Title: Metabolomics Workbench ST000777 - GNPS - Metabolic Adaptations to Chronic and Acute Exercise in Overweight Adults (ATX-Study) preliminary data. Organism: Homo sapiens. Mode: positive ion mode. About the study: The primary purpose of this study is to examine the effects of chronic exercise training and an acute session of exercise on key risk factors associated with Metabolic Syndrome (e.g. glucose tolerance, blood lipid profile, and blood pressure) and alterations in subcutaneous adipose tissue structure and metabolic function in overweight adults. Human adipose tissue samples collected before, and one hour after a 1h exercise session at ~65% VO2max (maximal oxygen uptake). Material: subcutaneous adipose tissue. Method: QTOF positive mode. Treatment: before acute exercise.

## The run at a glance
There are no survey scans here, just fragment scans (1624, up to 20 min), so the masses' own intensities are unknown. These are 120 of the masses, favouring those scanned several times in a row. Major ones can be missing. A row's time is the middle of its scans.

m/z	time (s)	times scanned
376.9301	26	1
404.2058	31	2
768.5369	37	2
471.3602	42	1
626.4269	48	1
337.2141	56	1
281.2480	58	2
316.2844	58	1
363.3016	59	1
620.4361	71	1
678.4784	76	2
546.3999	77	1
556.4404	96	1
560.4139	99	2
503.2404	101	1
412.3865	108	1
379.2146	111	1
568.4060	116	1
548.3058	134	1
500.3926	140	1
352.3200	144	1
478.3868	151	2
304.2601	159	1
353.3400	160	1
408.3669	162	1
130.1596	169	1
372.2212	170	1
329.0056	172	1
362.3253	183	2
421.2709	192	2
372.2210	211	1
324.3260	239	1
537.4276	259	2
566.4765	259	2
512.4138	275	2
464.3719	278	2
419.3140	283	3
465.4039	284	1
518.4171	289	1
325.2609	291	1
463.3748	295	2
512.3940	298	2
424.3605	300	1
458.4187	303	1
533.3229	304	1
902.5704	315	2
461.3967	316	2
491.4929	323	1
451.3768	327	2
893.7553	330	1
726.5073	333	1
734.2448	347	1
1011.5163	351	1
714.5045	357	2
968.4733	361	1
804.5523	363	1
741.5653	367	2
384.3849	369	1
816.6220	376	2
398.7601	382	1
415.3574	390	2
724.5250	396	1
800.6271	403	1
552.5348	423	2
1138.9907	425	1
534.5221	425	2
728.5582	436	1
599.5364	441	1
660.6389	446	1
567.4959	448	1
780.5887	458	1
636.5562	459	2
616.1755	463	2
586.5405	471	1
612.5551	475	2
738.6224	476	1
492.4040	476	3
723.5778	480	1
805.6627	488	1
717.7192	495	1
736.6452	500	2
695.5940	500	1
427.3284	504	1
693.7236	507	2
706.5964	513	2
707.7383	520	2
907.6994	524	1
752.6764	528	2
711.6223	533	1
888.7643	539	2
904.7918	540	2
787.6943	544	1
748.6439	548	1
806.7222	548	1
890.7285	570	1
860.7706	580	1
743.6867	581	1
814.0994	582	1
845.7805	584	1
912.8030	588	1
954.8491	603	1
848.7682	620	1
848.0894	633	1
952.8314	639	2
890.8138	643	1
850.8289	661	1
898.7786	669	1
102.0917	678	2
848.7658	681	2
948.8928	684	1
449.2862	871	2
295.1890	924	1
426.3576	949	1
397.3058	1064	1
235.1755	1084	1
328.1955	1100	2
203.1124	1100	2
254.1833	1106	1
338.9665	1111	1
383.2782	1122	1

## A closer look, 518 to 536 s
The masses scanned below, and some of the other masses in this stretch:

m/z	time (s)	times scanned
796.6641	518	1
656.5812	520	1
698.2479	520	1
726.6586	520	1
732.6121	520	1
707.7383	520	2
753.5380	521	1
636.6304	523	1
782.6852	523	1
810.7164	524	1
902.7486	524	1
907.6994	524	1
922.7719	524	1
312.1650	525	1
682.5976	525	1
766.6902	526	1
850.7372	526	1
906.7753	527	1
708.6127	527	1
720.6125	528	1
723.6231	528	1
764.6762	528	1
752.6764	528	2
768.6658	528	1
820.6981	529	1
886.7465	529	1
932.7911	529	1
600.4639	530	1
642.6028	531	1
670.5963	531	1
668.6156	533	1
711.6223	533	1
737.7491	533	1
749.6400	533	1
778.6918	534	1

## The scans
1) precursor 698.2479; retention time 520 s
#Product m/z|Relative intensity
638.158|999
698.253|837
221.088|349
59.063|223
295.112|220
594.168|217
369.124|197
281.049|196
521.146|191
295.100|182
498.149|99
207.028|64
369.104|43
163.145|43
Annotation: Reads as siloxane background ion. A better scan would help confirm this.

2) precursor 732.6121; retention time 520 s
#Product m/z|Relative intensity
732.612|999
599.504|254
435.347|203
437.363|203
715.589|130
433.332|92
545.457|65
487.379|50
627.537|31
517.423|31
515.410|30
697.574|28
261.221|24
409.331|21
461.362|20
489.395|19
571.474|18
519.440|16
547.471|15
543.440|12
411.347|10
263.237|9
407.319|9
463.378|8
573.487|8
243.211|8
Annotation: [M+NH4]+ of TG 42:4, C45H78O6 (rule-based lipid annotation).
Peaks:
261.221 = C18H29O+
409.331 = C25H45O4+
433.332 = C27H45O4+
435.347 = C27H47O4+
437.363 = C27H49O4+
461.362 = C29H49O4+
487.379 = C31H51O4+
489.395 = C31H53O4+
515.410 = C33H55O4+
517.423 = C33H57O4+
519.440 = C33H59O4+
543.440 = C35H59O4+ (C10H23NO2 lost)
545.457 = C35H61O4+ (C10H21NO2 lost)
547.471 = C35H63O4+ (C10H19NO2 lost)
571.474 = C37H63O4+ (C8H19NO2 lost)
599.504 = C39H67O4+ (C6H15NO2 lost)
627.537 = C41H71O4+ (C4H11NO2 lost)
697.574 = C45H77O5+ (H2O + NH3 lost)
715.589 = C45H79O6+ (NH3 lost)
732.612 = precursor

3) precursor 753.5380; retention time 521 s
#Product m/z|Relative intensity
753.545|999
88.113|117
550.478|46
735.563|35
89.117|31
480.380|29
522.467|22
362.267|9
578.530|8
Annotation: Comes out with scan 2, and the two masses fit one molecule, C45H78O6, as [M+NH4]+ there and [M+K]+ here. The ion is then C45H78KO6+.

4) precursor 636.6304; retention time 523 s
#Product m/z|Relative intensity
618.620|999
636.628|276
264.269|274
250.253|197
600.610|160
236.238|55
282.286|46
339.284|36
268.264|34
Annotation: A weak lead: Cer 41:1;O2, C41H81NO3, [M+H]+.
Peaks:
236.238 = C16H30N+
250.253 = C17H32N+
264.269 = C18H34N+
600.610 = C41H78NO+ (2 H2O lost)
618.620 = C41H80NO2+ (H2O lost)
636.628 = precursor

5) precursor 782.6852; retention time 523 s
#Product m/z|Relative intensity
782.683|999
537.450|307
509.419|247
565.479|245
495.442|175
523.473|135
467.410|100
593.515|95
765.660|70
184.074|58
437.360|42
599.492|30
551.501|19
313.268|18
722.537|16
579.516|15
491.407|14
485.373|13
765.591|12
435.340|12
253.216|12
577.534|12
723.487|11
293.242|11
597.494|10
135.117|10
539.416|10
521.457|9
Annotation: Best ion formula, uncertain: C47H92NO7+.
Peaks:
437.360 = C27H49O4+
467.410 = C29H55O4+
495.442 = C31H59O4+
509.419 = C31H57O5+
523.473 = C33H63O4+
537.450 = C33H61O5+
551.501 = C35H67O4+
565.479 = C35H65O5+
593.515 = C37H69O5+ (C10H23NO2 lost)
599.492 = C35H67O7+ (C12H25N lost)
765.660 = C47H89O7+ (NH3 lost)
782.683 = precursor

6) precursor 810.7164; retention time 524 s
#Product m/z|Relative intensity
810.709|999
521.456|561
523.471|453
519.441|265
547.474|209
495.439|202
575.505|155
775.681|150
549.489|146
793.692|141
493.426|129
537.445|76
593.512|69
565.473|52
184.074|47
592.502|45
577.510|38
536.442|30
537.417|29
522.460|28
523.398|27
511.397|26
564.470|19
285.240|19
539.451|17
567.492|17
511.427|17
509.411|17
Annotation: Losses from the precursor: NH3 to 793.692, H2O + NH3 to 775.681.

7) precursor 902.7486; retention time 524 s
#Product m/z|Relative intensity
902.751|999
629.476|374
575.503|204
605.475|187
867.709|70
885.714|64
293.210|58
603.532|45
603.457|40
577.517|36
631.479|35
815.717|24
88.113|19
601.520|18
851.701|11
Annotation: Best ion formula, uncertain: C55H100NO8+.
Peaks:
293.210 = C18H29O3+
575.503 = C37H67O4+
577.517 = C37H69O4+
601.520 = C39H69O4+
603.532 = C39H71O4+
605.475 = C37H65O6+
629.476 = C39H65O6+
815.717 = C52H95O6+ (C3H5NO2 lost)
867.709 = C55H95O7+ (H2O + NH3 lost)
885.714 = C55H97O8+ (NH3 lost)
902.751 = precursor

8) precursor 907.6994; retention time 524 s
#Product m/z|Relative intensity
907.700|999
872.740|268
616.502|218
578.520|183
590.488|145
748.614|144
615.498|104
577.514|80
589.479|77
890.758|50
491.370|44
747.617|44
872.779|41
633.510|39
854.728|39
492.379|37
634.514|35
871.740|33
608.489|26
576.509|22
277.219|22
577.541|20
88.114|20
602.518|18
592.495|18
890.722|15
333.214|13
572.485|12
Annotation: Composition C55H96NaO8+; not identified further. Likely class: Glycerolipids. Another ion of the same compound would help confirm this.
Peaks:
577.514 = C35H70NaO4+
907.700 = precursor

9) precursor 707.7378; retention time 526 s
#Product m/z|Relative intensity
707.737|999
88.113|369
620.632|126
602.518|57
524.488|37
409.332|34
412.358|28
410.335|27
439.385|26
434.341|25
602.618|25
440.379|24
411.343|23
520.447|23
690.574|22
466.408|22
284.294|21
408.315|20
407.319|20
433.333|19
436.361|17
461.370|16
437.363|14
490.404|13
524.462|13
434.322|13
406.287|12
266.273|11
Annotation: Low-mass fragments fit 88.113 C5H14N+. Formula candidates: C46H95N2O2+, score 0.23.

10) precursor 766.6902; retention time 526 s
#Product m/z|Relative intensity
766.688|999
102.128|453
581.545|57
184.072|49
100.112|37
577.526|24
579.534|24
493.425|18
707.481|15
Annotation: Best ion formula, uncertain: C47H92NO6+. A better scan would help confirm this.
Peaks:
493.425 = C31H57O4+
579.534 = C37H71O4+ (C10H21NO2 lost)
766.688 = precursor

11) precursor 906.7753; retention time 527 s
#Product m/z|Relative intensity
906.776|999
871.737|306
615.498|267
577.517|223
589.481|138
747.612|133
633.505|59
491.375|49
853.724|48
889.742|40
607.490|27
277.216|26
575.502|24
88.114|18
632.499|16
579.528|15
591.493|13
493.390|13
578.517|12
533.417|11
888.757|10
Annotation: Composition C55H104NO8+; not identified further. Likely class: Glycerolipids.
Peaks:
277.216 = C18H29O2+
491.375 = C30H51O5+
493.390 = C30H53O5+
575.502 = C37H67O4+
577.517 = C37H69O4+
589.481 = C37H65O5+
607.490 = C37H67O6+
633.505 = C39H69O6+
747.612 = C46H83O7+ (C9H21NO lost)
853.724 = C55H97O6+ (2 H2O + NH3 lost)
871.737 = C55H99O7+ (H2O + NH3 lost)
906.776 = precursor

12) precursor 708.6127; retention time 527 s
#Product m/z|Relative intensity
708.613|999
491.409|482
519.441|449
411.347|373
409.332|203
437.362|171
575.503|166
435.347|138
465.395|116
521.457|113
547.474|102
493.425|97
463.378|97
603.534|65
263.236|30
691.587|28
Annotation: triacylglycerol; TG 40:2; C43H78O6; [M+NH4]+.
Peaks:
263.236 = C18H31O+
409.332 = C25H45O4+
411.347 = C25H47O4+
435.347 = C27H47O4+
437.362 = C27H49O4+
463.378 = C29H51O4+
465.395 = C29H53O4+
491.409 = C31H55O4+
493.425 = C31H57O4+
519.441 = C33H59O4+ (C10H23NO2 lost)
521.457 = C33H61O4+ (C10H21NO2 lost)
547.474 = C35H63O4+ (C8H19NO2 lost)
575.503 = C37H67O4+ (C6H15NO2 lost)
603.534 = C39H71O4+ (C4H11NO2 lost)
691.587 = C43H79O6+ (NH3 lost)
708.613 = precursor

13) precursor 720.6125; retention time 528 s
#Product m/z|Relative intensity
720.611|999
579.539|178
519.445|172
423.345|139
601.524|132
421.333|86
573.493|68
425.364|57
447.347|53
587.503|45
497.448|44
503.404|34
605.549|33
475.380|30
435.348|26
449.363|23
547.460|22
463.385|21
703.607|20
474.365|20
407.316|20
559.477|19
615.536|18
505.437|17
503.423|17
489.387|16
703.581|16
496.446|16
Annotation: Composition C44H82NO6+; not identified further. Likely class: Glycerolipids.
Peaks:
407.316 = C25H43O4+
421.333 = C26H45O4+
423.345 = C26H47O4+
425.364 = C26H49O4+
435.348 = C27H47O4+
447.347 = C28H47O4+
449.363 = C28H49O4+
475.380 = C30H51O4+
519.445 = C33H59O4+
559.477 = C36H63O4+ (C8H19NO2 lost)
573.493 = C37H65O4+ (C7H17NO2 lost)
579.539 = C37H71O4+ (C7H11NO2 lost)
587.503 = C38H67O4+ (C6H15NO2 lost)
605.549 = C39H73O4+ (C5H9NO2 lost)
615.536 = C40H71O4+ (C4H11NO2 lost)
720.611 = precursor

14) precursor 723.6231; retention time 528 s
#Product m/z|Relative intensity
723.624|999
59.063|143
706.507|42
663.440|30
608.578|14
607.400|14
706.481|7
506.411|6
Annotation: Best ion formula, uncertain: C43H83N2O6+. Another ion of the same compound would help confirm this.

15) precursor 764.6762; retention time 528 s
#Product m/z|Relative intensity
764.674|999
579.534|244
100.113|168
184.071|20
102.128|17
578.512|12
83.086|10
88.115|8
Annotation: Best ion formula, uncertain: C47H90NO6+. Another ion of the same compound would help confirm this.
Peaks:
83.086 = C6H11+
100.113 = C6H14N+
102.128 = C6H16N+
578.512 = C36H68NO4+ (C11H22O2 lost)
579.534 = C37H71O4+ (C10H19NO2 lost)
764.674 = precursor

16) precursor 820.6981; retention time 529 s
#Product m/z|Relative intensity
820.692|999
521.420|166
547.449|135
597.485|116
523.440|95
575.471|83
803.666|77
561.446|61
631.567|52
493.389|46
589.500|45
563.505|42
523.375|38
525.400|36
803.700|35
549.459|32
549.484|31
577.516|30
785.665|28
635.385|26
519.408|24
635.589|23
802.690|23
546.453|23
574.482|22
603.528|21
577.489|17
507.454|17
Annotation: Losses from the precursor: H2O to 802.690, H2O + NH3 to 785.665.

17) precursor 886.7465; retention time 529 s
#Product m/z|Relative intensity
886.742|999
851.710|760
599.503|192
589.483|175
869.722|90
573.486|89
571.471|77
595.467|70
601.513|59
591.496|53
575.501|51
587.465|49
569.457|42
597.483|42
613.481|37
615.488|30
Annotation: Best ion formula, uncertain: C55H100NO7+.
Peaks:
569.457 = C37H61O4+
571.471 = C37H63O4+
573.486 = C37H65O4+
575.501 = C37H67O4+
587.465 = C37H63O5+
589.483 = C37H65O5+
591.496 = C37H67O5+
599.503 = C39H67O4+
613.481 = C39H65O5+
851.710 = C55H95O6+ (H2O + NH3 lost)
869.722 = C55H97O7+ (NH3 lost)
886.742 = precursor

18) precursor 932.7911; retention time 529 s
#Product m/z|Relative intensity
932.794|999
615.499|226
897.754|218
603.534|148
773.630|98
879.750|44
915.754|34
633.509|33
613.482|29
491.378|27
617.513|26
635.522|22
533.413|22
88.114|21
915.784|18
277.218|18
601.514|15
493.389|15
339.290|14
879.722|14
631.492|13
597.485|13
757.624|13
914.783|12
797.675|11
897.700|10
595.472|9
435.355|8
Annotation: Composition C57H106NO8+; not identified further. Likely class: Glycerolipids.
Peaks:
277.218 = C18H29O2+
339.290 = C21H39O3+
493.389 = C30H53O5+
603.534 = C39H71O4+
615.499 = C39H67O5+
617.513 = C39H69O5+
631.492 = C39H67O6+
633.509 = C39H69O6+
635.522 = C39H71O6+
773.630 = C48H85O7+ (C9H21NO lost)
879.750 = C57H99O6+ (2 H2O + NH3 lost)
897.754 = C57H101O7+ (H2O + NH3 lost)
914.783 = C57H104NO7+ (H2O lost)
932.794 = precursor

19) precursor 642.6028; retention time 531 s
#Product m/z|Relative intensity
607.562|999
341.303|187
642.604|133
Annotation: Best ion formula, uncertain: C39H80NO5+.
Peaks:
341.303 = C21H41O3+
607.562 = C39H75O4+ (H2O + NH3 lost)
642.604 = precursor

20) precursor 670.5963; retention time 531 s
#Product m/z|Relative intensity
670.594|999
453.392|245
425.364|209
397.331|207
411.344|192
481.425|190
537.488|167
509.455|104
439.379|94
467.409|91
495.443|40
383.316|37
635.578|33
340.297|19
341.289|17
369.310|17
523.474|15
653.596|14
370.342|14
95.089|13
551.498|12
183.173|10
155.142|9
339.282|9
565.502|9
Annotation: Level 3: TG 37:0 | C40H76O6 | [M+NH4]+.
Peaks:
383.316 = C23H43O4+
397.331 = C24H45O4+
411.344 = C25H47O4+
425.364 = C26H49O4+
439.379 = C27H51O4+
453.392 = C28H53O4+
467.409 = C29H55O4+
481.425 = C30H57O4+ (C10H23NO2 lost)
495.443 = C31H59O4+ (C9H21NO2 lost)
509.455 = C32H61O4+ (C8H19NO2 lost)
523.474 = C33H63O4+ (C7H17NO2 lost)
537.488 = C34H65O4+ (C6H15NO2 lost)
670.594 = precursor

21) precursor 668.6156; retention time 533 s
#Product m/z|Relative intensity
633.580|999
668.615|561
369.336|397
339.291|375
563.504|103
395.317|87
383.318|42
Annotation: [M+NH4]+ of DG 18:1_20:0, C41H78O5 (rule-based lipid annotation).
Peaks:
339.291 = C21H39O3+
369.336 = C23H45O3+
383.318 = C23H43O4+
633.580 = C41H77O4+ (H2O + NH3 lost)
668.615 = precursor

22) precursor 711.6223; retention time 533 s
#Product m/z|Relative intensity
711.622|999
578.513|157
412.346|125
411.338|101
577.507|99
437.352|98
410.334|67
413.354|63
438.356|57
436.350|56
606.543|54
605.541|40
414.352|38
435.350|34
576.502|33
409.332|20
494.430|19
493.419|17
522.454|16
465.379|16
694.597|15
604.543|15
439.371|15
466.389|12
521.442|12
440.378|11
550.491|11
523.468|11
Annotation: Best ion formula, uncertain: C42H83N2O6+. Another ion of the same compound would help confirm this.
Peaks:
409.332 = C25H45O4+
412.346 = C24H46NO4+
438.356 = C26H48NO4+
440.378 = C26H50NO4+
466.389 = C28H52NO4+
493.419 = C26H57N2O6+
522.454 = C32H60NO4+ (C10H23NO2 lost)
578.513 = C36H68NO4+ (C6H15NO2 lost)
606.543 = C38H72NO4+ (C4H11NO2 lost)
694.597 = C42H80NO6+ (NH3 lost)
711.622 = precursor

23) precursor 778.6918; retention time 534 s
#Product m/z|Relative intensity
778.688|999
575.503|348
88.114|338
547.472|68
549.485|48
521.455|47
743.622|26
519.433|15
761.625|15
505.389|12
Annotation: Likely formula C48H88O6 ([M+NH4]+, ion C48H92NO6+). Likely class: Glycerolipids.
Peaks:
521.455 = C33H61O4+
547.472 = C35H63O4+
549.485 = C35H65O4+
575.503 = C37H67O4+
778.688 = precursor

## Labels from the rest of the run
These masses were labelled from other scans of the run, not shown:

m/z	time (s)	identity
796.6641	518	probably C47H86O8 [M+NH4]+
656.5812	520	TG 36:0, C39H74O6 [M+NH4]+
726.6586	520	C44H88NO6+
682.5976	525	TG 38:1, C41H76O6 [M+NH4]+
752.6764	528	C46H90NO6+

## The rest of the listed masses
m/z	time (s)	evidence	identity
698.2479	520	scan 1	probably a siloxane background ion
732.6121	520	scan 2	TG 42:4, C45H78O6 [M+NH4]+
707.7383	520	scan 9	not assigned
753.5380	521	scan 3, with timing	probably [M+K]+ of the molecule that gives 732.6121 (TG 42:4)
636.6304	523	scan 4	tentatively Cer 41:1;O2, C41H81NO3 [M+H]+
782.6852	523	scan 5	tentatively C47H92NO7+
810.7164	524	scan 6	not assigned
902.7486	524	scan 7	tentatively C55H100NO8+
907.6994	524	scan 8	probably C55H96NaO8+
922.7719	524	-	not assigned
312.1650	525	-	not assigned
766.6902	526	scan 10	tentatively C47H92NO6+
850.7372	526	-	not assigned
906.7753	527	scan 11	C55H104NO8+
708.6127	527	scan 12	TG 40:2, C43H78O6 [M+NH4]+
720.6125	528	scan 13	C44H82NO6+
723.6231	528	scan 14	tentatively C43H83N2O6+
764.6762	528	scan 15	tentatively C47H90NO6+
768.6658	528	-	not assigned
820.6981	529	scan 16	not assigned
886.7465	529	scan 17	tentatively C55H100NO7+
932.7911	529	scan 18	C57H106NO8+
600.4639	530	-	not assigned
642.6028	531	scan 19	tentatively C39H80NO5+
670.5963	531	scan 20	TG 37:0, C40H76O6 [M+NH4]+
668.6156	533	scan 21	DG 18:1_20:0, C41H78O5 [M+NH4]+
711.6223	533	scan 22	tentatively C42H83N2O6+
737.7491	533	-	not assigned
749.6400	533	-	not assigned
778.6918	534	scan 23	probably C48H88O6 [M+NH4]+

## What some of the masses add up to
- At 520 s, 2 masses probably come from one molecule, TG 42:4 (C45H78O6): 732.6121 [M+NH4]+ and 753.5380 [M+K]+.